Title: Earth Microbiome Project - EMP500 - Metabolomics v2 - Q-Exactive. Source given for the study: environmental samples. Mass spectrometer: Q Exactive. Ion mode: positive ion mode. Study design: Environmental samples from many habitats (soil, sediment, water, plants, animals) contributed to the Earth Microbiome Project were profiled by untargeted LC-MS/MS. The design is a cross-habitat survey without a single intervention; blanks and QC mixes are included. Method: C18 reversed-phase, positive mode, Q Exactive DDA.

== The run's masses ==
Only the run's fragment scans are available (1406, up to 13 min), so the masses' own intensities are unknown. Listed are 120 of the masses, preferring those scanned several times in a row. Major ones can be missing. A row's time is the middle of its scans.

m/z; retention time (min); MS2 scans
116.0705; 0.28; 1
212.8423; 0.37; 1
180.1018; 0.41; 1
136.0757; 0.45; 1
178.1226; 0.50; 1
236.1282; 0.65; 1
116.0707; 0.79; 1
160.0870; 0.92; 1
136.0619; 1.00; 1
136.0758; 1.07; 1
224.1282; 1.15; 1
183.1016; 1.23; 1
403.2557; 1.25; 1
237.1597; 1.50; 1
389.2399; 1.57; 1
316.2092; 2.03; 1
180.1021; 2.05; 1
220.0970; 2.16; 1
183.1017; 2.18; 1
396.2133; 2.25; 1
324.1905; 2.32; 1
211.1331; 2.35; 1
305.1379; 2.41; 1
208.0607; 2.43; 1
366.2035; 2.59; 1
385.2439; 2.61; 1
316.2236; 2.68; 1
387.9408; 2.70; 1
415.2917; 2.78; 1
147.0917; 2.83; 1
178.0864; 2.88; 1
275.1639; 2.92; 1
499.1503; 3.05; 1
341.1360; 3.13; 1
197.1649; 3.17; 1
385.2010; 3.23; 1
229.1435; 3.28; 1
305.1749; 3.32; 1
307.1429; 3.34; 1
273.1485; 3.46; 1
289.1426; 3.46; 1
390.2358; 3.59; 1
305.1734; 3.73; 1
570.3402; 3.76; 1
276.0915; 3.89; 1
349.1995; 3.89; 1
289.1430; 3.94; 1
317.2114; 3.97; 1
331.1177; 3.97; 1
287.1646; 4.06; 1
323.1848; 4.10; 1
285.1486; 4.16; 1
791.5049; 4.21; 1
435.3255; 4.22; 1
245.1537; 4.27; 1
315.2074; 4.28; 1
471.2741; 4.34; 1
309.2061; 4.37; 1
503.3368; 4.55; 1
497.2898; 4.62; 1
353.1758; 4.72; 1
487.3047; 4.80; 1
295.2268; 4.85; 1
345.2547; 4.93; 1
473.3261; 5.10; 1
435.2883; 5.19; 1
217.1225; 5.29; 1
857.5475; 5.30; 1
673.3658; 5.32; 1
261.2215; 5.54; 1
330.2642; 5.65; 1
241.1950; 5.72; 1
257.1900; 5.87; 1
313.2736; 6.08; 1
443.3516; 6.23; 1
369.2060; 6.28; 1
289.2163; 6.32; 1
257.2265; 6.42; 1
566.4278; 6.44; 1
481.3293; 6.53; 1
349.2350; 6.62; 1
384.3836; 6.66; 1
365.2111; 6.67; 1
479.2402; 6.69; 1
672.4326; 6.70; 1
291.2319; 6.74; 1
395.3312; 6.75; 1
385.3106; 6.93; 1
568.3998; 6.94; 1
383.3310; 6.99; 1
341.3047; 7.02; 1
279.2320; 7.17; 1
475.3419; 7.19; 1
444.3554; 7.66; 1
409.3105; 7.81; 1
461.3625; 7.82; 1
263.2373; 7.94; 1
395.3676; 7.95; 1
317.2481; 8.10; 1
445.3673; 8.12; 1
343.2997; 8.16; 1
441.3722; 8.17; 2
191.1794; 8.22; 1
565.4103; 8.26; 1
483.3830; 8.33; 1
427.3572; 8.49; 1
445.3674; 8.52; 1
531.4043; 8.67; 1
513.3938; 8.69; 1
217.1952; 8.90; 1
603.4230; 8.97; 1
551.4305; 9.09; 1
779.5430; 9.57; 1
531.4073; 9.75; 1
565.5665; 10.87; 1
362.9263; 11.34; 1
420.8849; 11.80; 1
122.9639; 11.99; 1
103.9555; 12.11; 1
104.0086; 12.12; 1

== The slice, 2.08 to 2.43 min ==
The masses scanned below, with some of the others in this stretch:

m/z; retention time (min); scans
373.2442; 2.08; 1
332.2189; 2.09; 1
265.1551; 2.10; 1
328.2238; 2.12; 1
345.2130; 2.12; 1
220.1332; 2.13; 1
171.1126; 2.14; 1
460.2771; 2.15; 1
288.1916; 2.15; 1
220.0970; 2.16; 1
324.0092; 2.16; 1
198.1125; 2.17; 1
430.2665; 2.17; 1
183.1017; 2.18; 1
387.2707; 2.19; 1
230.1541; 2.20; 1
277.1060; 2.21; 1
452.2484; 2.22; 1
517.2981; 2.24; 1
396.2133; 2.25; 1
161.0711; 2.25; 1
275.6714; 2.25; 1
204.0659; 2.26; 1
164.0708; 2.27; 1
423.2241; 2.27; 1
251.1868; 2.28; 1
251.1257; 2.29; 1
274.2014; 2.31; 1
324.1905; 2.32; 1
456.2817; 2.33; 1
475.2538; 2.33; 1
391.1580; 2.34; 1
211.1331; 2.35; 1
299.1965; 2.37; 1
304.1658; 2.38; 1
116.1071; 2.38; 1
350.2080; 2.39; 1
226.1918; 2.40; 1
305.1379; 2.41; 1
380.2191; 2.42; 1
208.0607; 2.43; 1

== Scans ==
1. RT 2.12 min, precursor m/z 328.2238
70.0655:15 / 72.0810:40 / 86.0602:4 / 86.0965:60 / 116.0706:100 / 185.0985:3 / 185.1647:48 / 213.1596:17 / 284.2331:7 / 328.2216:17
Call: Likely formula C16H29N3O4 ([M+H]+, ion C16H30N3O4+). (p = 0.99). Likely class: Carboxylic acids and derivatives.
Peak assignments: 70.0655 C4H8N+; 72.0810 C4H10N+; 86.0965 C5H12N+; 116.0706 C5H10NO2+; 185.1647 C10H21N2O+; 213.1596 C11H21N2O2+; 284.2331 C15H30N3O2+ (loss of CO2); 328.2216 C16H30N3O4+ precursor
Candidates for C16H29N3O4 [M+H]+, with the chance of each: Ile-Val-Pro, CCC(C)C(N)C(=O)NC(C(=O)N1CCCC1C(=O)O)C(C)C 0.10; Val-Ile-Pro, CCC(C)C(NC(=O)C(N)C(C)C)C(=O)N1CCCC1C(=O)O 0.08; Leu-Val-Pro, CC(C)CC(N)C(=O)NC(C(=O)N1CCCC1C(=O)O)C(C)C 0.06; Val-Leu-Pro, CC(C)CC(NC(=O)C(N)C(C)C)C(=O)N1CCCC1C(=O)O 0.04; something else 0.72

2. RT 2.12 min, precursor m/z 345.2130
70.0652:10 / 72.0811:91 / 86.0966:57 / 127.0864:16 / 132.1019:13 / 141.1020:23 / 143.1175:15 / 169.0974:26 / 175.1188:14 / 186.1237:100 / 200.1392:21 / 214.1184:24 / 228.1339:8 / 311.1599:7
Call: Likely formula C15H28N4O5 ([M+H]+, ion C15H29N4O5+). (p = 0.98).
Peak assignments: 70.0652 C4H8N+; 72.0811 C4H10N+; 86.0966 C5H12N+; 127.0864 C6H11N2O+; 132.1019 C6H14NO2+; 141.1020 C7H13N2O+; 143.1175 C7H15N2O+; 169.0974 C8H13N2O2+; 175.1188 C6H15N4O2+; 186.1237 C8H16N3O2+; 200.1392 C9H18N3O2+; 214.1184 C9H16N3O3+; 228.1339 C10H18N3O3+
Candidates for C15H28N4O5 [M+H]+, with the chance of each: Asn-Val-Ile, CCC(C)C(NC(=O)C(NC(=O)C(N)CC(N)=O)C(C)C)C(=O)O 0.11; Asn-Val-Leu, CC(C)CC(NC(=O)C(NC(=O)C(N)CC(N)=O)C(C)C)C(=O)O 0.05; something else 0.84

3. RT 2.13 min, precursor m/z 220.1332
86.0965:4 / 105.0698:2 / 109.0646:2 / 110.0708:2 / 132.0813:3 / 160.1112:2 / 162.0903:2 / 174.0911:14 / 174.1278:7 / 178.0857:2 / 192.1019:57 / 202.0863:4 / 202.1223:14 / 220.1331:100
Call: Likely formula C13H17NO2 ([M+H]+, ion C13H18NO2+). (p = 0.89).
Peak assignments: 86.0965 C5H12N+; 132.0813 C9H10N+ (loss of C4H8O2); 174.0911 C11H12NO+ (loss of C2H6O); 174.1278 C12H16N+ (loss of CH2O2); 192.1019 C11H14NO2+ (loss of C2H4); 202.1223 C13H16NO+ (loss of H2O); 220.1331 C13H18NO2+ precursor

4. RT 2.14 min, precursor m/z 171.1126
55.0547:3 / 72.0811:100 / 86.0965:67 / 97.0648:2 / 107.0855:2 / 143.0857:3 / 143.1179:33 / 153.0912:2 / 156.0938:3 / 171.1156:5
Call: Ion formula C8H15N2O2+; adduct and structure open. (p = 1.00).
Peak assignments: 72.0811 C4H10N+ (loss of C4H5NO2); 86.0965 C5H12N+ (loss of C3H3NO2); 143.1179 C7H15N2O+ (loss of CO)

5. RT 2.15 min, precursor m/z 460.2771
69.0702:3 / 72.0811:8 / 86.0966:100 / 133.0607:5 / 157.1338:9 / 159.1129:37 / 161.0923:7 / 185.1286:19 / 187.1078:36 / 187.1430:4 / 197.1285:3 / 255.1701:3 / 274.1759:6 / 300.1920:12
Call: Likely formula C20H37N5O7 ([M+H]+, ion C20H38N5O7+). (p = 0.96). Likely class: Carboxylic acids and derivatives.
Peak assignments: 72.0811 C4H10N+; 86.0966 C5H12N+; 133.0607 C4H9N2O3+; 157.1338 C8H17N2O+; 161.0923 C6H13N2O3+; 185.1286 C9H17N2O2+; 187.1078 C8H15N2O3+; 274.1759 C12H24N3O4+; 300.1920 C14H26N3O4+
Candidates for C20H37N5O7 [M+H]+, with the chance of each: CCC(C)C(NC(=O)C(NC(=O)C(N)CO)C(C)C)C(=O)NC(C)C(=O)NC(C)C(=O)O (in silico) 0.11; something else 0.89

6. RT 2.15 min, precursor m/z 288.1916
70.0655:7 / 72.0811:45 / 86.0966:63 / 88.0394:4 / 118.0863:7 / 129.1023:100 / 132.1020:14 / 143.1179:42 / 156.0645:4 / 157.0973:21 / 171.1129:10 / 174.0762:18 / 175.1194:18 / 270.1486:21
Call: Likely formula C13H25N3O4 ([M+H]+, ion C13H26N3O4+). (p = 0.94). Likely class: Carboxylic acids and derivatives.
Peak assignments: 70.0655 C4H8N+; 72.0811 C4H10N+; 86.0966 C5H12N+; 88.0394 C3H6NO2+; 118.0863 C5H12NO2+; 129.1023 C6H13N2O+; 132.1020 C6H14NO2+; 143.1179 C7H15N2O+; 157.0973 C7H13N2O2+; 171.1129 C8H15N2O2+; 174.0762 C7H12NO4+
Candidates for C13H25N3O4 [M+H]+, with the chance of each: Gly-Val-Leu, CC(C)CC(NC(=O)C(NC(=O)CN)C(C)C)C(=O)O 0.32; Gly-Val-Ile, CCC(C)C(NC(=O)C(NC(=O)CN)C(C)C)C(=O)O 0.07; something else 0.61

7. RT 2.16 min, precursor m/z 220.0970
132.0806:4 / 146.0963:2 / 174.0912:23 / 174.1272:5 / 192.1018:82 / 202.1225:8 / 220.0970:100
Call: Ion formula C12H14NO3+; adduct and structure open. (p = 0.99).
Peak assignments: 132.0806 C9H10N+ (loss of C3H4O3); 174.0912 C11H12NO+ (loss of CH2O2); 192.1018 C11H14NO2+ (loss of CO); 220.0970 C12H14NO3+ precursor

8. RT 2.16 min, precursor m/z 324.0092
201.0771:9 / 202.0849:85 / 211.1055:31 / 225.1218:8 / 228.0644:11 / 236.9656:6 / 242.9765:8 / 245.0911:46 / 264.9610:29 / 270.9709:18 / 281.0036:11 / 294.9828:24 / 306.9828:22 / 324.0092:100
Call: Likely formula C11H10BrN5O2 ([M+H]+, ion C11H11BrN5O2+). (p = 0.91).
Peak assignments: 201.0771 C10H9N4O+; 202.0849 C10H10N4O+•; 228.0644 C11H8N4O2+•; 236.9656 C9H6BrN2O+ (loss of C2H5N3O); 242.9765 C8H8BrN2O2+ (loss of C3H3N3); 245.0911 C11H11N5O2+•; 264.9610 C10H6BrN2O2+ (loss of CH5N3); 270.9709 C7H6BrN5O2+•; 281.0036 C10H10BrN4O+ (loss of HNCO); 294.9828 C10H8BrN4O2+ (loss of CH3N); 306.9828 C11H8BrN4O2+ (loss of NH3); 324.0092 C11H11BrN5O2+ precursor
Candidates for C11H10BrN5O2 [M+H]+, with the chance of each: 10Z-Hymenialdisine, NC1=NC(=O)C(=C2CCNC(=O)c3[nH]c(Br)cc32)N1 0.30; Nc1nc(O)c(C2=CCNC(=O)c3[nH]cc(Br)c32)[nH]1 0.14; something else 0.56

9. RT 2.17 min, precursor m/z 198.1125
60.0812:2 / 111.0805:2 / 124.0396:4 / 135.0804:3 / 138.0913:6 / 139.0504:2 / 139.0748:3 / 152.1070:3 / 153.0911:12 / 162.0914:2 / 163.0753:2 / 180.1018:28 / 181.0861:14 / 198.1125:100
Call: Likely formula C10H15NO3 ([M+H]+, ion C10H16NO3+). (p = 0.82).
Peak assignments: 60.0812 C3H10N+; 111.0805 C7H11O+ (loss of C3H5NO2); 124.0396 C6H6NO2+ (loss of C4H10O); 135.0804 C9H11O+ (loss of CH5NO2); 138.0913 C8H12NO+ (loss of C2H4O2); 139.0748 C8H11O2+ (loss of C2H5NO); 152.1070 C9H14NO+ (loss of CH2O2); 153.0911 C9H13O2+ (loss of CH3NO); 162.0914 C10H12NO+ (loss of 2 H2O); 163.0753 C10H11O2+ (loss of H2O + NH3); 180.1018 C10H14NO2+ (loss of H2O); 181.0861 C10H13O3+ (loss of NH3); 198.1125 C10H16NO3+ precursor
Candidates for C10H15NO3 [M+H]+, with the chance of each: 4-acetyl-2-butyl-3-hydroxy-1,2-dihydropyrrol-5-one, CCCCC1NC(=O)C(C(C)=O)=C1O 0.06; Mutanocyclin, CC(=O)C1=C(O)C(CC(C)C)NC1=O 0.05; something else 0.89

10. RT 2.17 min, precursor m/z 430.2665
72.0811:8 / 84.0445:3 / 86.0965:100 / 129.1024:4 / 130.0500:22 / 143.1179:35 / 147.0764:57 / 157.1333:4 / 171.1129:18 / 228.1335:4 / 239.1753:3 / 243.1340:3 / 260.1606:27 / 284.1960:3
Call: Likely formula C19H35N5O6 ([M+H]+, ion C19H36N5O6+). (p = 0.97).
Peak assignments: 72.0811 C4H10N+; 86.0965 C5H12N+; 130.0500 C5H8NO3+; 143.1179 C7H15N2O+; 147.0764 C5H11N2O3+; 157.1333 C8H17N2O+; 171.1129 C8H15N2O2+; 260.1606 C11H22N3O4+
Candidates for C19H35N5O6 [M+H]+, with the chance of each: CC(C)CC(NC(=O)C(NC(=O)C(C)N)C(C)C)C(=O)NC(CCC(N)=O)C(=O)O (in silico) 0.09; CCC(C)C(NC(=O)C(NC(=O)C(C)N)C(C)C)C(=O)NC(CCC(N)=O)C(=O)O (in silico) 0.03; something else 0.88

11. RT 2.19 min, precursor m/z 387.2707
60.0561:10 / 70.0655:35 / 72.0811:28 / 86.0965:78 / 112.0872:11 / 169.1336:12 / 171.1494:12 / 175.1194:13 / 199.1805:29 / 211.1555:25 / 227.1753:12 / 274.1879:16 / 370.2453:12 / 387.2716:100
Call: Likely formula C17H34N6O4 ([M+H]+, ion C17H35N6O4+). (p = 0.82).
Peak assignments: 70.0655 C4H8N+; 72.0811 C4H10N+; 86.0965 C5H12N+; 112.0872 C5H10N3+; 169.1336 C9H17N2O+; 171.1494 C9H19N2O+; 175.1194 C6H15N4O2+; 199.1805 C11H23N2O+; 211.1555 C10H19N4O+; 227.1753 C12H23N2O2+; 274.1879 C11H24N5O3+; 370.2453 C17H32N5O4+ (loss of NH3); 387.2716 C17H35N6O4+ precursor
Candidates for C17H34N6O4 [M+H]+, with the chance of each: isoleucylvalylarginine, CCC(C)C(N)C(=O)NC(C(=O)NC(CCCN=C(N)N)C(=O)O)C(C)C 0.14; Ile-Arg-Val, CCC(C)C(N)C(=O)NC(CCCN=C(N)N)C(=O)NC(C(=O)O)C(C)C 0.08; Val-Arg-Ile, CCC(C)C(NC(=O)C(CCCN=C(N)N)NC(=O)C(N)C(C)C)C(=O)O 0.07; Val-Arg-Leu, CC(C)CC(NC(=O)C(CCCN=C(N)N)NC(=O)C(N)C(C)C)C(=O)O 0.06; valylleucylarginine, CC(C)CC(NC(=O)C(N)C(C)C)C(=O)NC(CCCN=C(N)N)C(=O)O 0.06; something else 0.59

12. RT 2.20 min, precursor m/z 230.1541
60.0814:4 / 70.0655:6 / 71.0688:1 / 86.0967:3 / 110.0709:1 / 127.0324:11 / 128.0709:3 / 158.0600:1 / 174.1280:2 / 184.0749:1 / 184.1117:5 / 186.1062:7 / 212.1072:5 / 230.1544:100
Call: Best ion formula, uncertain: C15H20NO+.

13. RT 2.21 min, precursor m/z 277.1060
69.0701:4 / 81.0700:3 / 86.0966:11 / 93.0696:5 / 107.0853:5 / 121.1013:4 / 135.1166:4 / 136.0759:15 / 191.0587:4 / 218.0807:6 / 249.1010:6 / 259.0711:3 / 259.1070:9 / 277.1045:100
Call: Small ions: 136.0759 C8H10NO+, 107.0853 C8H11+, 93.0696 C7H9+, 86.0966 C5H12N+, 81.0700 C6H9+, 69.0701 C5H9+. Commonly read as 136.0759 (tyrosine immonium), 86.0966 (leucine or isoleucine immonium), though other structures fit. No formula scored well. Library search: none.

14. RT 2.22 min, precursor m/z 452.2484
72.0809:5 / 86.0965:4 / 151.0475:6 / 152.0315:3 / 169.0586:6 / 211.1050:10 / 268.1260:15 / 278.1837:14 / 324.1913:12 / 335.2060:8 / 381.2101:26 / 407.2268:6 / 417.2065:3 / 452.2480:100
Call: Comes out with scan 10, and the two masses fit one molecule, C19H35N5O6, as [M+H]+ there and [M+Na]+ here. So this ion is probably C19H35N5NaO6+.
Peak assignments: 72.0809 C4H10N+; 86.0965 C5H12N+; 151.0475 C5H8N2NaO2+; 152.0315 C5H7NNaO3+; 169.0586 C5H10N2NaO3+; 211.1050 C8H16N2NaO3+; 278.1837 C13H25N3NaO2+; 324.1913 C16H26N3O4+; 335.2060 C15H28N4NaO3+; 381.2101 C16H30N4NaO5+ (loss of C3H5NO); 407.2268 C18H32N4NaO5+ (loss of CH3NO); 452.2480 C19H35N5NaO6+ precursor

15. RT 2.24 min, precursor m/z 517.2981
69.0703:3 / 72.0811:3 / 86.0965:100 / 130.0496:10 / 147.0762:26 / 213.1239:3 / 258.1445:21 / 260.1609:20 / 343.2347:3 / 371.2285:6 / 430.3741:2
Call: Best ion formula, uncertain: C22H41N6O8+. (p = 0.74).
Peak assignments: 86.0965 C5H12N+; 130.0496 C5H8NO3+; 147.0762 C5H11N2O3+; 258.1445 C11H20N3O4+; 260.1609 C11H22N3O4+; 371.2285 C17H31N4O5+
Candidates for C22H40N6O8 [M+H]+, with the chance of each: CC(C)CC(NC(=O)C(NC(=O)C(C)NC(=O)C(N)CO)C(C)C)C(=O)NC(CCC(N)=O)C(=O)O 0.06; CCC(C)C(N)C(=O)NC(CO)C(=O)NC(C(=O)NC(C)C(=O)NC(CC(N)=O)C(=O)O)C(C)CC 0.06; CCC(C)C(N)C(=O)NC(CO)C(=O)NCC(=O)NC(C(=O)NC(CCC(N)=O)C(=O)O)C(C)CC (in silico) 0.03; CCC(C)C(N)C(=O)NC(CO)C(=O)NCC(=O)NC(CC(C)C)C(=O)NC(CCC(N)=O)C(=O)O (in silico) 0.03; something else 0.82

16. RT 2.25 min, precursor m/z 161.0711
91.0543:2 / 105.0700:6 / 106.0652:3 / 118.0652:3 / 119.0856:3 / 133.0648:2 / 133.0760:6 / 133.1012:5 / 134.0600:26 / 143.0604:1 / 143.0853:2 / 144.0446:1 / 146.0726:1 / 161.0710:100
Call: Likely formula C9H8N2O ([M+H]+, ion C9H9N2O+). (p = 0.96).
Peak assignments: 91.0543 C7H7+ (loss of C2H2N2O); 105.0700 C8H9+ (loss of CN2O); 106.0652 C7H8N+ (loss of C2HNO); 118.0652 C8H8N+ (loss of HNCO); 133.0760 C8H9N2+ (loss of CO); 134.0600 C8H8NO+ (loss of HCN); 144.0446 C9H6NO+ (loss of NH3); 161.0710 C9H9N2O+ precursor

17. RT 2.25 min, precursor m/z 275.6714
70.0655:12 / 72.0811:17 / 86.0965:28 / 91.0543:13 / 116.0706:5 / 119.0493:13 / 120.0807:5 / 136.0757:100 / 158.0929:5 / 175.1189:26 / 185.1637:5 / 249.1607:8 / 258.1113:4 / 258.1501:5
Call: Small ions: 72.0811 C4H10N+, 70.0655 C4H8N+. No formula scored well. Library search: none.

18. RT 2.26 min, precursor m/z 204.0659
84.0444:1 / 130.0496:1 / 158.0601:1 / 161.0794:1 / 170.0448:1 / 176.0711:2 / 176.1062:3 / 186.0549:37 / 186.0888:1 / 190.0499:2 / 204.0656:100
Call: Likely formula C11H9NO3 ([M+H]+, ion C11H10NO3+). (p = 0.76).
Peak assignments: 176.0711 C10H10NO2+ (loss of CO); 186.0549 C11H8NO2+ (loss of H2O); 190.0499 C10H8NO3+ (loss of CH2); 204.0656 C11H10NO3+ precursor

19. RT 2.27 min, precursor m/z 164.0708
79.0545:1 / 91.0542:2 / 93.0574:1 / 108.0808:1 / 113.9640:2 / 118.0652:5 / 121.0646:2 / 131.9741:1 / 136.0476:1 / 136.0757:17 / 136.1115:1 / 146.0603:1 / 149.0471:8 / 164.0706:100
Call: Likely formula C9H9NO2 ([M+H]+, ion C9H10NO2+). (p = 0.93).
Peak assignments: 79.0545 C6H7+ (loss of C3H3NO2); 91.0542 C7H7+ (loss of C2H3NO2); 108.0808 C7H10N+ (loss of C2O2); 118.0652 C8H8N+ (loss of CH2O2); 121.0646 C8H9O+ (loss of HNCO); 136.0757 C8H10NO+ (loss of CO); 146.0603 C9H8NO+ (loss of H2O); 149.0471 C8H7NO2+•; 164.0706 C9H10NO2+ precursor

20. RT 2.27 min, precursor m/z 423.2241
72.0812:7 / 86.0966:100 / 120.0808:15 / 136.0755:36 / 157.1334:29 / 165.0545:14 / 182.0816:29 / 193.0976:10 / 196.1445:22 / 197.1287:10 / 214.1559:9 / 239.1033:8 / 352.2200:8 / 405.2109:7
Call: Likely formula C20H30N4O6 ([M+H]+, ion C20H31N4O6+). (p = 0.99). Likely class: Polypeptides.
Peak assignments: 72.0812 C4H10N+; 86.0966 C5H12N+; 120.0808 C8H10N+; 136.0755 C8H10NO+; 157.1334 C8H17N2O+; 165.0545 C9H9O3+; 182.0816 C9H12NO3+; 193.0976 C10H13N2O2+; 196.1445 C10H18N3O+; 197.1287 C10H17N2O2+; 214.1559 C10H20N3O2+; 239.1033 C11H15N2O4+
Candidates for C20H30N4O6 [M+H]+, with the chance of each: CC(C)CC(N)C(=O)NC(C)C(=O)NCC(=O)NC(Cc1ccc(O)cc1)C(=O)O (in silico) 0.10; CCC(C)C(N)C(=O)NC(C)C(=O)NCC(=O)NC(Cc1ccc(O)cc1)C(=O)O (in silico) 0.03; something else 0.87

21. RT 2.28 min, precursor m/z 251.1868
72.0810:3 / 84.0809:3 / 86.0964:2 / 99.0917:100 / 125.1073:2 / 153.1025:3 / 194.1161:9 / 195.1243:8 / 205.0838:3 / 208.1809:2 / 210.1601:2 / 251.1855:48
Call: Best ion formula, uncertain: C13H23N4O+. Another ion of the same compound would help confirm this. (p = 0.55).
Peak assignments: 99.0917 C5H11N2+; 195.1243 C9H15N4O+ (loss of C4H8); 251.1855 C13H23N4O+ precursor

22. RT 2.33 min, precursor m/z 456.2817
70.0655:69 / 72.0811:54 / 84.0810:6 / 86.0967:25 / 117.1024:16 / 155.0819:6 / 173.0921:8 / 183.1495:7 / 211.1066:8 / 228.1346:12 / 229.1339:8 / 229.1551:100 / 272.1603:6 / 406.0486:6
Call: Likely formula C21H37N5O6 ([M+H]+, ion C21H38N5O6+). (p = 0.97).
Peak assignments: 70.0655 C4H8N+; 72.0811 C4H10N+; 84.0810 C5H10N+; 86.0967 C5H12N+; 117.1024 C5H13N2O+; 155.0819 C7H11N2O2+; 173.0921 C7H13N2O3+; 183.1495 C10H19N2O+; 228.1346 C10H18N3O3+; 229.1339 C14H17N2O+; 229.1551 C11H21N2O3+; 272.1603 C12H22N3O4+
Candidates for C21H37N5O6 [M+H]+, with the chance of each: CC(C)CC(NC(=O)C1CCCN1C(=O)C(CCC(N)=O)NC(=O)C(N)C(C)C)C(=O)O (in silico) 0.05; CCC(C)C(NC(=O)C1CCCN1C(=O)C(CCC(N)=O)NC(=O)C(N)C(C)C)C(=O)O (in silico) 0.05; something else 0.90

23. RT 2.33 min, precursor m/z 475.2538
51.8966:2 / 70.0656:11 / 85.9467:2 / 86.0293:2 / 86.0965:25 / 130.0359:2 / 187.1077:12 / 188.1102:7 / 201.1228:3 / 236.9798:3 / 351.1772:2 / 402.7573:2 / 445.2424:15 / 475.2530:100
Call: Best ion formula, uncertain: C22H36N4NaO6+. Another ion of the same compound would help confirm this. (p = 0.61).
Peak assignments: 70.0656 C4H8N+; 86.0965 C5H12N+; 187.1077 C8H15N2O3+; 201.1228 C9H17N2O3+; 351.1772 C17H28NaO6+; 445.2424 C21H34N4NaO5+ (loss of CH2O); 475.2530 C22H36N4NaO6+ precursor

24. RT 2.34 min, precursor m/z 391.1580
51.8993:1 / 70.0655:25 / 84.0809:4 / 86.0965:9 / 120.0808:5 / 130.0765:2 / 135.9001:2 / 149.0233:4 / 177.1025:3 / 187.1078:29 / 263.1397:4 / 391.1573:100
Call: Small ions: 120.0808 C8H10N+, 86.0965 C5H12N+, 84.0809 C5H10N+, 70.0655 C4H8N+. Commonly read as 120.0808 (phenylalanine immonium), 86.0965 (leucine or isoleucine immonium), 84.0809 (lysine or pipecolate immonium), though other structures fit. No formula scored well. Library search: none.

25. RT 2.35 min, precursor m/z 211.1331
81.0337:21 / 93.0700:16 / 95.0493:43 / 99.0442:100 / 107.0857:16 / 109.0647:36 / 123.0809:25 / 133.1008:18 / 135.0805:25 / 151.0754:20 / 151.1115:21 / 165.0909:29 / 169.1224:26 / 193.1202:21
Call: Ion formula C12H19O3+; adduct and structure open. (p = 1.00).
Peak assignments: 81.0337 C5H5O+; 93.0700 C7H9+; 95.0493 C6H7O+; 99.0442 C5H7O2+; 107.0857 C8H11+; 109.0647 C7H9O+; 123.0809 C8H11O+ (loss of C4H8O2); 135.0805 C9H11O+ (loss of C3H8O2); 151.0754 C9H11O2+ (loss of C3H8O); 151.1115 C10H15O+ (loss of C2H4O2); 165.0909 C10H13O2+ (loss of C2H6O); 169.1224 C10H17O2+ (loss of C2H2O)

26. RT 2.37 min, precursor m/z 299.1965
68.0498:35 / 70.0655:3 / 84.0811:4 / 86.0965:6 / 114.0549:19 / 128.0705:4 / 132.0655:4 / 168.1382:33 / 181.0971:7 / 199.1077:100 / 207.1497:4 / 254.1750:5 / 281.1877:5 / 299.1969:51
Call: Ion formula C15H27N2O4+; adduct and structure open. (p = 0.94).
Peak assignments: 68.0498 C4H6N+; 84.0811 C5H10N+; 86.0965 C5H12N+; 114.0549 C5H8NO2+; 128.0705 C6H10NO2+; 168.1382 C10H18NO+; 181.0971 C9H13N2O2+; 199.1077 C9H15N2O3+; 254.1750 C14H24NO3+ (loss of CH3NO); 299.1969 C15H27N2O4+ precursor

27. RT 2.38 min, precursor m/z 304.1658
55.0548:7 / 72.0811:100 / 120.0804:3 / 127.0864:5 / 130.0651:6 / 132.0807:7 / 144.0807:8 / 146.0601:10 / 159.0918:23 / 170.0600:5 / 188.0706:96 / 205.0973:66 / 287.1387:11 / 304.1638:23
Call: Val-trp, C16H21N3O3, [M+H]+, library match (level 2). SMILES CC(C)C(N)C(=O)NC(Cc1c[nH]c2ccccc12)C(=O)O Stereochemistry is not determined.
Peak assignments: 55.0548 C4H7+; 72.0811 C4H10N+ valine immonium; 120.0804 C8H10N+; 127.0864 C6H11N2O+; 130.0651 C9H8N+ indolylmethyl (quinolinium); 132.0807 C9H10N+; 144.0807 C10H10N+; 146.0601 C9H8NO+; 159.0918 C10H11N2+ tryptophan immonium; 170.0600 C11H8NO+; 188.0706 C11H10NO2+; 205.0973 C11H13N2O2+ (loss of C5H9NO); 287.1387 C16H19N2O3+ (loss of NH3); 304.1638 C16H22N3O3+ precursor

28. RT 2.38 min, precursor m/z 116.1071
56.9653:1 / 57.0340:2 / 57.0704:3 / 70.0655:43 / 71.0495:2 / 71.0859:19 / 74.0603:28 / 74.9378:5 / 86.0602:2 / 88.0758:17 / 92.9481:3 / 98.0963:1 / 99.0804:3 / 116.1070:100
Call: Ion formula C6H14NO+; adduct and structure open. (p = 1.00).
Peak assignments: 57.0340 C3H5O+ (loss of C3H9N); 57.0704 C4H9+ (loss of C2H5NO); 70.0655 C4H8N+ (loss of C2H6O); 71.0495 C4H7O+ (loss of C2H7N); 71.0859 C5H11+ (loss of CH3NO); 74.0603 C3H8NO+ (loss of C3H6); 86.0602 C4H8NO+ (loss of C2H6); 88.0758 C4H10NO+ (loss of C2H4); 99.0804 C6H11O+ (loss of NH3); 116.1070 C6H14NO+ precursor

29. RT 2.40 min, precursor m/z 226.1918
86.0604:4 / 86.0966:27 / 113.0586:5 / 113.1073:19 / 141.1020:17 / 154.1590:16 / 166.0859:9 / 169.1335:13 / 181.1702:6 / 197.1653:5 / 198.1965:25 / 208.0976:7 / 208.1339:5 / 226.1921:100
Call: Neutral losses: CO to 198.1965, CH3NO to 181.1702. Small ions: 169.1335 C9H17N2O+, 154.1590 C10H20N+, 141.1020 C7H13N2O+, 113.1073 C6H13N2+, 86.0966 C5H12N+, 86.0604 C4H8NO+. Commonly read as 86.0966 (leucine or isoleucine immonium), though other structures fit. Tentative formulas, best first: C12H24N3O+, score 0.31. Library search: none.

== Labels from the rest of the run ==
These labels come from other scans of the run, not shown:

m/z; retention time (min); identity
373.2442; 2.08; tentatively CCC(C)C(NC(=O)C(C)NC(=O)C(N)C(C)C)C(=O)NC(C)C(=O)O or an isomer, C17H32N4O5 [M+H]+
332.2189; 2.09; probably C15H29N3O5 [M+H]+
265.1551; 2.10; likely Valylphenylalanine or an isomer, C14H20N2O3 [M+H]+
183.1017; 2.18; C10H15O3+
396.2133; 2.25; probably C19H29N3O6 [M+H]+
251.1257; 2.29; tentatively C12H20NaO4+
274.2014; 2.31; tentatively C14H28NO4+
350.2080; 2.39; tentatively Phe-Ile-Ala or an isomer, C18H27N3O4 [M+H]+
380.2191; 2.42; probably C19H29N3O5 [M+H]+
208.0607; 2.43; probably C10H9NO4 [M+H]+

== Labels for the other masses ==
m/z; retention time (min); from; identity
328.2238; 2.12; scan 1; probably C16H29N3O4 [M+H]+
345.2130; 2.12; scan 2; probably C15H28N4O5 [M+H]+
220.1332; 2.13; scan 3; probably C13H17NO2 [M+H]+
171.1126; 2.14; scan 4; C8H15N2O2+
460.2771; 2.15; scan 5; probably C20H37N5O7 [M+H]+
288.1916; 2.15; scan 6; probably C13H25N3O4 [M+H]+
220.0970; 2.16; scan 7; C12H14NO3+
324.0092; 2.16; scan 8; probably C11H10BrN5O2 [M+H]+
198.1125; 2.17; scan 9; probably C10H15NO3 [M+H]+
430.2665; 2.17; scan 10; probably C19H35N5O6 [M+H]+
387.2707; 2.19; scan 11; probably C17H34N6O4 [M+H]+
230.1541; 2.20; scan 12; tentatively C15H20NO+
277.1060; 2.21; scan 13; no label
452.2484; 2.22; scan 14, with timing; probably [M+Na]+ of the molecule that gives 430.2665 (C19H35N5O6)
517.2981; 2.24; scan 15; tentatively C22H41N6O8+
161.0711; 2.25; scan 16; probably C9H8N2O [M+H]+
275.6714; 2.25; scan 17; no label
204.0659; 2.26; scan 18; probably C11H9NO3 [M+H]+
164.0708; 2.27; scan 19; probably C9H9NO2 [M+H]+
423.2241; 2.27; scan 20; probably C20H30N4O6 [M+H]+
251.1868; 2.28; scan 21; tentatively C13H23N4O+
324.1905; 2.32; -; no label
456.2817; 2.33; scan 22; probably C21H37N5O6 [M+H]+
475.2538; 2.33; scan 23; tentatively C22H36N4NaO6+
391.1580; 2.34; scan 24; no label
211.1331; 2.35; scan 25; C12H19O3+
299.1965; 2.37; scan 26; C15H27N2O4+
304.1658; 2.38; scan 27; putatively Val-trp, C16H21N3O3 [M+H]+
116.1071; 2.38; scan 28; C6H14NO+
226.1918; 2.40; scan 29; no label
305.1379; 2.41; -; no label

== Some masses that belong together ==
- At 2.17 min, 2 masses probably come from one molecule, C19H35N5O6: 430.2665 [M+H]+ and 452.2484 [M+Na]+.